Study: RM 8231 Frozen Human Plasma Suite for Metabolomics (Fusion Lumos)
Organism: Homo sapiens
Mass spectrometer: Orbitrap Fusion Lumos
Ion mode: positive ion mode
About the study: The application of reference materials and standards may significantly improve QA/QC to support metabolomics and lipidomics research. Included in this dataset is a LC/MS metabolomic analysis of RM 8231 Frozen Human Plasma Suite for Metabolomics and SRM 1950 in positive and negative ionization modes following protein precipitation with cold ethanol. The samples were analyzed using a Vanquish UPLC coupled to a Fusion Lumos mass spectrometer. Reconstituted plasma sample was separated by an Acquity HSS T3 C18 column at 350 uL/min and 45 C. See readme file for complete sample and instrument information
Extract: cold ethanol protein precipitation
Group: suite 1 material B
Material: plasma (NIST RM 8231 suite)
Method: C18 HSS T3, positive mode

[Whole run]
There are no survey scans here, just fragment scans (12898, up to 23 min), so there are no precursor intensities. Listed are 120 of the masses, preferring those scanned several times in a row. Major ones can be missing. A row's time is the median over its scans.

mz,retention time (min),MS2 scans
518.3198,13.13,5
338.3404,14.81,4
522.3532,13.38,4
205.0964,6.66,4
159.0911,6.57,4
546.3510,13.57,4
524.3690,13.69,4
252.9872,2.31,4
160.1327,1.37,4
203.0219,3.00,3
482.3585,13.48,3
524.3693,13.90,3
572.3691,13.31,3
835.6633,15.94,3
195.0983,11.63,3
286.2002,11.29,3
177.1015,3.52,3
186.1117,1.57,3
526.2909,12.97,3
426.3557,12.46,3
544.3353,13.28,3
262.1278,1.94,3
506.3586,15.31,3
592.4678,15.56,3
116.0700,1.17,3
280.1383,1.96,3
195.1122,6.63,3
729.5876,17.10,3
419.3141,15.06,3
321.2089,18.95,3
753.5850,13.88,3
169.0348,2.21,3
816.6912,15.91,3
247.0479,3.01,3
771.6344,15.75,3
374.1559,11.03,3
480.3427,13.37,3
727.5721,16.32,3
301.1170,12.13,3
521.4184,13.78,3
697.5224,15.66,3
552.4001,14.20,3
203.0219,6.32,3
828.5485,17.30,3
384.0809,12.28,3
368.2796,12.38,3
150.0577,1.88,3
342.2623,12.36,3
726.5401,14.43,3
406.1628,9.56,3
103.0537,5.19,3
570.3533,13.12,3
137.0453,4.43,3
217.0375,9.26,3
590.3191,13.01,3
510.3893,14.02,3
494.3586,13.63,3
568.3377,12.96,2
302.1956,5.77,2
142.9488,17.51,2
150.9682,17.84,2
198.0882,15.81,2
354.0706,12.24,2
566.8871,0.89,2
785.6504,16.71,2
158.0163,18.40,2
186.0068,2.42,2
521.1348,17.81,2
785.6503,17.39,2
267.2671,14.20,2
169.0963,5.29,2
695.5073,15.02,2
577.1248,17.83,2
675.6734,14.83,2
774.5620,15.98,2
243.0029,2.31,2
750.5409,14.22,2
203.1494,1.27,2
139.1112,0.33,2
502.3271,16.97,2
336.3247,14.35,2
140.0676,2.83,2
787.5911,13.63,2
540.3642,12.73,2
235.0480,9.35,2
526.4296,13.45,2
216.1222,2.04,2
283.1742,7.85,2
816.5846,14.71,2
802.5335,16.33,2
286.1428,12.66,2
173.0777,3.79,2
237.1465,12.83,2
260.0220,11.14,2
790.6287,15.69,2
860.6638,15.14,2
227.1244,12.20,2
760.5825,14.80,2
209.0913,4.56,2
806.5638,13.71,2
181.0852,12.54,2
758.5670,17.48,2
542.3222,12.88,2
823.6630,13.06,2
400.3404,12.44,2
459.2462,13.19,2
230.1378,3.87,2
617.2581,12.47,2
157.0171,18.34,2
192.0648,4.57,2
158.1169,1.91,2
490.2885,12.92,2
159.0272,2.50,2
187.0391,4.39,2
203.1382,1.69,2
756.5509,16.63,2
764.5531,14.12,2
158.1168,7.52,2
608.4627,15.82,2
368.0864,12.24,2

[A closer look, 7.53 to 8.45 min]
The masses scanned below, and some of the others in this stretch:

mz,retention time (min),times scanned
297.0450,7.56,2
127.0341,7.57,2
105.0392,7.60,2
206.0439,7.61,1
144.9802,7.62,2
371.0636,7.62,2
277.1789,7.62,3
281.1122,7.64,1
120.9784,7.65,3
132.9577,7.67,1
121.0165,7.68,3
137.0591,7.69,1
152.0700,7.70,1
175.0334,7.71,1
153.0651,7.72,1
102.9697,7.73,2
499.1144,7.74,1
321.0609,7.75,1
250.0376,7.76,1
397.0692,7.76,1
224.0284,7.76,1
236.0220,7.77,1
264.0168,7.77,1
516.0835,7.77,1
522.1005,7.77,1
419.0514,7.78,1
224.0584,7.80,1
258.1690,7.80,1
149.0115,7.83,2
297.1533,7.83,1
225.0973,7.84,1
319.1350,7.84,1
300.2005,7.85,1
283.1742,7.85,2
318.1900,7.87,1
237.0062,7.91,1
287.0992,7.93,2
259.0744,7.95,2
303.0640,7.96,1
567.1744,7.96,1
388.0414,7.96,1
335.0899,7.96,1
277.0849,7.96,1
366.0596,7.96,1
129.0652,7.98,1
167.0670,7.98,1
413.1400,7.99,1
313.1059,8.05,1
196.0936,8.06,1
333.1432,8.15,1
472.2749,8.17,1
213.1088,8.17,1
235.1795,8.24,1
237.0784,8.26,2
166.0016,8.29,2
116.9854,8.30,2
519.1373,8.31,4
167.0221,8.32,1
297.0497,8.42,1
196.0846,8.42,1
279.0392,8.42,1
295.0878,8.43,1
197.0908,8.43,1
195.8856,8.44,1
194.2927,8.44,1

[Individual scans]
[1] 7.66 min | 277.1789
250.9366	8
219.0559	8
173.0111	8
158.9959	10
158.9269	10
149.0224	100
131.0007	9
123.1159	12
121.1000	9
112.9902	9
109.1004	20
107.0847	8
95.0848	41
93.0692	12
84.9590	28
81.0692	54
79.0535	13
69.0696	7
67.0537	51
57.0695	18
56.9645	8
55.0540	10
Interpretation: Ion C17H25O3+, likely [M+H]+ of C17H24O3; structure open. (p = 0.72).
Peak formulas, by exact mass:
- 55.0540 C4H7+
- 57.0695 C4H9+
- 67.0537 C5H7+
- 69.0696 C5H9+
- 79.0535 C6H7+
- 81.0692 C6H9+
- 93.0692 C7H9+
- 95.0848 C7H11+
- 107.0847 C8H11+
- 109.1004 C8H13+
- 121.1000 C9H13+
- 123.1159 C9H15+
- 149.0224 C8H5O3+
Structure candidates for C17H24O3 [M+H]+, most likely first:
- cyclandelate, CC1CC(OC(=O)C(O)c2ccccc2)CC(C)(C)C1 (0.18)
- CC(C)(C)OC(=O)OC1CC2CC1C1C3C=CC(C3)C21 (0.08)
- CC1(OCOC(=O)C2CC3C=CC2C3)CC2CCC1C2 (0.05)
- other (0.69)

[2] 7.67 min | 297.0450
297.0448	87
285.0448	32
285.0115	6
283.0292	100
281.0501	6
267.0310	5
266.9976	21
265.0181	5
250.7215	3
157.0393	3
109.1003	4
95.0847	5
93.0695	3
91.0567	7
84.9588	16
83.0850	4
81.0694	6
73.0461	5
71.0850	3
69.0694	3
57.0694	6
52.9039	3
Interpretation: Ranked ion formulas (unconfirmed): C10H17O6S2+ 0.75. The first would be C10H16O6S2 as [M+H]+. If C10H17O6S2+: assigned product ions: 283.0292 C9H15O6S2+, 266.9976 C8H11O6S2+, 265.0181 C9H13O5S2+, 109.1003 C8H13+, 95.0847 C7H11+, 91.0567 C4H11S+, 83.0850 C6H11+, 81.0694 C6H9+, 57.0694 C4H9+.

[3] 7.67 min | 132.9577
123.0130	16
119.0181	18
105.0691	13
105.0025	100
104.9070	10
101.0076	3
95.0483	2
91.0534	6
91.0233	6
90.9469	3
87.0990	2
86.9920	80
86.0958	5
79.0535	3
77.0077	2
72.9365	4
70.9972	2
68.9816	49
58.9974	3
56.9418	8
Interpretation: Unassigned.

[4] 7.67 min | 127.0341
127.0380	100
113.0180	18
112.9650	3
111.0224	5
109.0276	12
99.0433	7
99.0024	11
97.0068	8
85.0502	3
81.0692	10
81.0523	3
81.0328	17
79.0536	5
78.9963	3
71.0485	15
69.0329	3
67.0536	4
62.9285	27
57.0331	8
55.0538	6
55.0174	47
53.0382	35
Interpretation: Neutral losses: C2H4 to 99.0024. Low-mass fragments fit 71.0485 C4H7O+.

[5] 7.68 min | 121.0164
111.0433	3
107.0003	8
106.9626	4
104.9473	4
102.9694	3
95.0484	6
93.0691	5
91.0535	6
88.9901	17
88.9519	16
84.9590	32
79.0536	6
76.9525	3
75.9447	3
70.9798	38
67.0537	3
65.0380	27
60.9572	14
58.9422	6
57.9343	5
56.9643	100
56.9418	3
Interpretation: Likely calcium adduct ion: CaC2H9O3+. (p = 0.84)

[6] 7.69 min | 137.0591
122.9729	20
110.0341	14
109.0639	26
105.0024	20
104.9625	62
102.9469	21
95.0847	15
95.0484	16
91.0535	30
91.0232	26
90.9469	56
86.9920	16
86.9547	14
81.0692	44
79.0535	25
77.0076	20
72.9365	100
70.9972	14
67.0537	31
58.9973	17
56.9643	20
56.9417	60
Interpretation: Tentative composition C8H9O2+. The call may need more than this one scan. Much of the strong signal is not assigned to this ion.

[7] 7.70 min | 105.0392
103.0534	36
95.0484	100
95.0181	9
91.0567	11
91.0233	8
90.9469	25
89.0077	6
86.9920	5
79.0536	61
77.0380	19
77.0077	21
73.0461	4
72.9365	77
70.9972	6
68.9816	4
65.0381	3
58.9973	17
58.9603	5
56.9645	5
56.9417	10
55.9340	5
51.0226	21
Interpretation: Neutral losses: C2H4 to 77.0077, C2H6O to 58.9973.

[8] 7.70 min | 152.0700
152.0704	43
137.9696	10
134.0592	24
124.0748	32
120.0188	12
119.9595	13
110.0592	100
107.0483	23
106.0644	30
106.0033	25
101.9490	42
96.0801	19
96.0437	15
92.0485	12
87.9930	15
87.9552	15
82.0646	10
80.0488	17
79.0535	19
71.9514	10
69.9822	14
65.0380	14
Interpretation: Neutral losses: H2O to 134.0592, CO to 124.0748, C2H2O to 110.0592, CH2O2 to 106.0644. Low-mass fragments fit 124.0748 C7H10NO+, 110.0592 C6H8NO+, 107.0483 C7H7O+, 106.0644 C7H8N+, 96.0801 C6H10N+, 96.0437 C5H6NO+, 92.0485 C6H6N+, 82.0646 C5H8N+, 80.0488 C5H6N+, 79.0535 C6H7+, 65.0380 C5H5+.

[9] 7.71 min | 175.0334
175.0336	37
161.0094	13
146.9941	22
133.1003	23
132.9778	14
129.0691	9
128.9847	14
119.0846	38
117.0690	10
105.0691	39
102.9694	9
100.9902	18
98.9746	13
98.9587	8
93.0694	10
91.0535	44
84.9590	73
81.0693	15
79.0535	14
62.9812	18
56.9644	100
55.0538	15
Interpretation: Unknown.

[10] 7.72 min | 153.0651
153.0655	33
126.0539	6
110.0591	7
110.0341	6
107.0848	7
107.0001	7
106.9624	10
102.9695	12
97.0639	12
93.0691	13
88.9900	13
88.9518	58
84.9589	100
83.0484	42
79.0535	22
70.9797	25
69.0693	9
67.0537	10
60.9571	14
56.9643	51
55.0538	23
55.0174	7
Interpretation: Tentative composition C7H9N2O2+. The call may need more than this one scan. Much of the strong signal is not assigned to this ion.

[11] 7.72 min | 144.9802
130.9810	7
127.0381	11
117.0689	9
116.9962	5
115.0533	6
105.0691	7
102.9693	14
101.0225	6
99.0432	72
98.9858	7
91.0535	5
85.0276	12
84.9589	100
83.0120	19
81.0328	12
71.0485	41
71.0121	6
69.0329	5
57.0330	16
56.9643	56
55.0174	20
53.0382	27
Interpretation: Neutral losses: C2H2O to 102.9693, C2H4O2 to 84.9589. Low-mass fragments fit 83.0120 C4H3O2+, 71.0121 C3H3O2+.

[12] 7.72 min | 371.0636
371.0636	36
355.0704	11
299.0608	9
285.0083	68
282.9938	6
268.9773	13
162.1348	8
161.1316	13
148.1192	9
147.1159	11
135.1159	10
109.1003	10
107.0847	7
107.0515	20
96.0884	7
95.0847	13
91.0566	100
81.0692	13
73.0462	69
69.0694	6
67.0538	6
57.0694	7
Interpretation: Likely siloxane background ion. (p = 0.95)

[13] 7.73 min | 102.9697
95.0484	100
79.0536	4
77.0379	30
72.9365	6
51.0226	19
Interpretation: Likely calcium adduct ion: CaCH3O3+. A better scan would help confirm this. (p = 0.89)

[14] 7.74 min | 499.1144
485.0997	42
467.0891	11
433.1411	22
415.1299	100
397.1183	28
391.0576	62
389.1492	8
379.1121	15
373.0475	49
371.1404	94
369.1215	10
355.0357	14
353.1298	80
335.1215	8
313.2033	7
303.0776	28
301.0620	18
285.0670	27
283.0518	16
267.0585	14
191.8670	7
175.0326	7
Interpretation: Likely iron adduct ion: FeC17H33NO10S+. (p = 0.54)

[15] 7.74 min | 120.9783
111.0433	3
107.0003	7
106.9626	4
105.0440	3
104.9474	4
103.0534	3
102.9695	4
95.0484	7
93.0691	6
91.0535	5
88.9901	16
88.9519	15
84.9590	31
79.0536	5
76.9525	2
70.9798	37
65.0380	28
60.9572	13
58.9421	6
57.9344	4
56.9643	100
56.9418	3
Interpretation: Neutral losses: CH4O to 88.9519, C2H4O2 to 60.9572.

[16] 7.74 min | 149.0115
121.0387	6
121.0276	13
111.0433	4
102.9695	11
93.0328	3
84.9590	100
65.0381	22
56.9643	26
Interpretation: Likely calcium adduct ion: CaC3H9O4+. A better scan would help confirm this. (p = 0.94)

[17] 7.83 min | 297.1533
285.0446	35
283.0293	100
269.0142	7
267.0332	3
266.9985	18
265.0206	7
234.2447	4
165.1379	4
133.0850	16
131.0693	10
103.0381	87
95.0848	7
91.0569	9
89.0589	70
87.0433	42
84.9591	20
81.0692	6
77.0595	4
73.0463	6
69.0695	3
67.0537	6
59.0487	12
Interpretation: Ion C12H25O8+, likely [M+H]+ of C12H24O8; structure open. (p = 0.96).
Peak formulas, by exact mass:
- 59.0487 C3H7O+
- 67.0537 C5H7+
- 81.0692 C6H9+
- 87.0433 C4H7O2+
- 89.0589 C4H9O2+
- 95.0848 C7H11+
- 103.0381 C4H7O3+
- 131.0693 C6H11O3+
- 133.0850 C6H13O3+

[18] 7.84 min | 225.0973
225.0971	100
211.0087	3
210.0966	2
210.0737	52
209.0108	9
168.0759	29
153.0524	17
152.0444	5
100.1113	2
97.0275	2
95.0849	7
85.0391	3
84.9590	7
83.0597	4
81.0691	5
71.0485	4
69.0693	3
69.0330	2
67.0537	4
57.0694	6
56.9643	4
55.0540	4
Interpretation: Tentatively Theacrine, Cn1c(=O)c2c(n(C)c1=O)n(C)c(=O)n2C (C9H12N4O3, [M+H]+). (p = 0.59). Likely class: Imidazopyrimidines.
Peak formulas, by exact mass:
- 55.0540 C4H7+
- 57.0694 C4H9+
- 67.0537 C5H7+
- 69.0330 C4H5O+
- 69.0693 C5H9+
- 71.0485 C4H7O+
- 81.0691 C6H9+
- 83.0597 C4H7N2+
- 85.0391 C3H5N2O+
- 95.0849 C7H11+
- 97.0275 C5H5O2+
- 152.0444 C6H6N3O2+ loss of C3H7NO
- 153.0524 C6H7N3O2+•
- 168.0759 C7H10N3O2+ loss of C2H3NO
- 210.0737 C8H10N4O3+•
- 225.0971 C9H13N4O3+ precursor
Structure candidates for C9H12N4O3 [M+H]+, most likely first:
- Theacrine, Cn1c(=O)c2c(n(C)c1=O)n(C)c(=O)n2C (0.59)
- 8-methoxy-1,3,7-trimethylpurine-2,6-dione, COc1nc2c(c(=O)n(C)c(=O)n2C)n1C (0.08)
- 8-methoxy-1,3,9-trimethylpurine-2,6-dione, COc1nc2c(=O)n(C)c(=O)n(C)c2n1C (0.06)
- 7-hydroxy-3,5,8-trimethyl-1H-pteridine-2,4-dione, CN1C=C(O)N(C)c2[nH]c(=O)n(C)c(=O)c21 (0.04)
- other (0.23)

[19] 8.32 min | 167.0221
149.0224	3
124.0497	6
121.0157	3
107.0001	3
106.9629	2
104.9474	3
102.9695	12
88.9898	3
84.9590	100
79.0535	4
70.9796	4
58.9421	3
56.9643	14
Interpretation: Likely inorganic or metal-containing ion. (p = 0.80)

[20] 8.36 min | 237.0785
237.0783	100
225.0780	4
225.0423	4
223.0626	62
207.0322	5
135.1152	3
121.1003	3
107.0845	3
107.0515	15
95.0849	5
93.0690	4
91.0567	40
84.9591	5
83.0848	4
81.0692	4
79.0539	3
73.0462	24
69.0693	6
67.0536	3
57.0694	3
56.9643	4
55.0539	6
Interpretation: Likely siloxane background ion. (p = 0.95)

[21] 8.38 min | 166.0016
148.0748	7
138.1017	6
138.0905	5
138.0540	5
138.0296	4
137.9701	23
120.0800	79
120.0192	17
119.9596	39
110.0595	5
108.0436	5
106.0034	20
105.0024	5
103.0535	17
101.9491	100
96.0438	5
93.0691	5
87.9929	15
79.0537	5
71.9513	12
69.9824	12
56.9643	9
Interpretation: Neutral losses: C2H4 to 137.9701, C2H6O to 119.9596.

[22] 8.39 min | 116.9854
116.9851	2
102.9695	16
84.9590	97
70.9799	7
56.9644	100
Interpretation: Likely inorganic or metal-containing ion. (p = 0.80)

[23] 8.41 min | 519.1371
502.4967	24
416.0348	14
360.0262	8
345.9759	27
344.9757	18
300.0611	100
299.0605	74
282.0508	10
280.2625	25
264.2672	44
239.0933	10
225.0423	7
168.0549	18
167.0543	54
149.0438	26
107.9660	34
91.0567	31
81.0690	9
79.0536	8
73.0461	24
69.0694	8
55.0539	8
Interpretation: Likely siloxane background ion. A better scan would help confirm this. (p = 0.93)

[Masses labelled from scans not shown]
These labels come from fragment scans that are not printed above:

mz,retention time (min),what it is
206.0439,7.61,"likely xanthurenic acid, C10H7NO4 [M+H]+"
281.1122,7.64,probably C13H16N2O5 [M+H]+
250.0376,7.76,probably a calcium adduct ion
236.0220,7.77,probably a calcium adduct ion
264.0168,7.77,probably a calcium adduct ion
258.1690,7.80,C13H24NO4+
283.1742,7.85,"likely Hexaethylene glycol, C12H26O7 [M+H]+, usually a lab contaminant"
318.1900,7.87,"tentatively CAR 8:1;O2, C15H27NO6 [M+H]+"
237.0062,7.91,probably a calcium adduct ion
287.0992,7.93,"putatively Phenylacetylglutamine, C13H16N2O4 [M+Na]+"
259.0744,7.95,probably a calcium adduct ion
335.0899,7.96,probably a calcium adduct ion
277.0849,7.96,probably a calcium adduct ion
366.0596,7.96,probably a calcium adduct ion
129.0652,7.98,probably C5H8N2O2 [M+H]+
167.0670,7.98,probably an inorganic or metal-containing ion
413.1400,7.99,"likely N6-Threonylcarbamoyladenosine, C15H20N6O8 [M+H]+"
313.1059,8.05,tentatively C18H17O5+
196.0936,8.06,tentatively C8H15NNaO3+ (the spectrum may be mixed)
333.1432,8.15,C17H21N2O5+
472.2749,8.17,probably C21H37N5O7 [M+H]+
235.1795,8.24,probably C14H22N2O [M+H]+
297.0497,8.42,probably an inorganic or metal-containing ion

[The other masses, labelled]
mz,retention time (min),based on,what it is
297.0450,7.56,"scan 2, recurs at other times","unknown (perhaps background, or a peak's tail)"
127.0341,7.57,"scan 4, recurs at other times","unknown (perhaps background, or a peak's tail)"
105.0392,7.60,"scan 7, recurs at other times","unknown (perhaps background, or a peak's tail)"
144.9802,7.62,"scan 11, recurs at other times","unknown (perhaps background, or a peak's tail)"
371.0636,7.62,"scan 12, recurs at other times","probably a siloxane background ion (perhaps background, or a peak's tail)"
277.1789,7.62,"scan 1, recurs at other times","probably C17H24O3 [M+H]+ (perhaps background, or a peak's tail)"
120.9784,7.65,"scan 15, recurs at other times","unknown (perhaps background, or a peak's tail)"
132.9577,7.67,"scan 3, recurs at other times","unknown (perhaps background, or a peak's tail)"
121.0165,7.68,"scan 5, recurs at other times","probably a calcium adduct ion (perhaps background, or a peak's tail)"
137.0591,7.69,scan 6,tentatively C8H9O2+ (the spectrum may be mixed)
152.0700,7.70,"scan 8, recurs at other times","unknown (perhaps background, or a peak's tail)"
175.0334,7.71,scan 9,unknown
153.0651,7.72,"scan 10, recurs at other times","tentatively C7H9N2O2+ (the spectrum may be mixed) (perhaps background, or a peak's tail)"
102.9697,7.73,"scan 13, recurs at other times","probably a calcium adduct ion (perhaps background, or a peak's tail)"
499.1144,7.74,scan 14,probably an iron adduct ion
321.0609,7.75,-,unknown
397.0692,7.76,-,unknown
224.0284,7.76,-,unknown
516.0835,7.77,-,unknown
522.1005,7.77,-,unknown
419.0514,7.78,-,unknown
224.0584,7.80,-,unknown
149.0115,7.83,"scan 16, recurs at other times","probably a calcium adduct ion (perhaps background, or a peak's tail)"
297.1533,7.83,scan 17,probably C12H24O8 [M+H]+
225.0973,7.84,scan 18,"tentatively Theacrine, C9H12N4O3 [M+H]+"
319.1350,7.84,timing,probably [M+Na]+ of the molecule that gives 297.1533 (C12H24O8)
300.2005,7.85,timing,"probably [M+NH4]+ of the molecule that gives 283.1742 (likely Hexaethylene glycol), usually a lab contaminant"
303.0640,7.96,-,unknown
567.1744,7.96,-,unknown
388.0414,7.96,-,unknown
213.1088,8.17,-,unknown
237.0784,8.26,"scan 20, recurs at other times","probably a siloxane background ion (perhaps background, or a peak's tail)"
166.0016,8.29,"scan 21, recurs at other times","unknown (perhaps background, or a peak's tail)"
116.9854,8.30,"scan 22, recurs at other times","probably an inorganic or metal-containing ion (perhaps background, or a peak's tail)"
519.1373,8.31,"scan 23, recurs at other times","probably a siloxane background ion (perhaps background, or a peak's tail)"
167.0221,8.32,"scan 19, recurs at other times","probably an inorganic or metal-containing ion (perhaps background, or a peak's tail)"
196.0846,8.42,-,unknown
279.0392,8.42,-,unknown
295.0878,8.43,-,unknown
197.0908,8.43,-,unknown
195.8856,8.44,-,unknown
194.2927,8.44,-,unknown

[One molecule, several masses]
- At 7.83 min, 2 masses probably come from one molecule, C12H24O8: 297.1533 [M+H]+ and 319.1350 [M+Na]+.
- At 7.85 min, 2 masses probably come from one molecule, likely Hexaethylene glycol (C12H26O7), usually a lab contaminant: 283.1742 [M+H]+ and 300.2005 [M+NH4]+.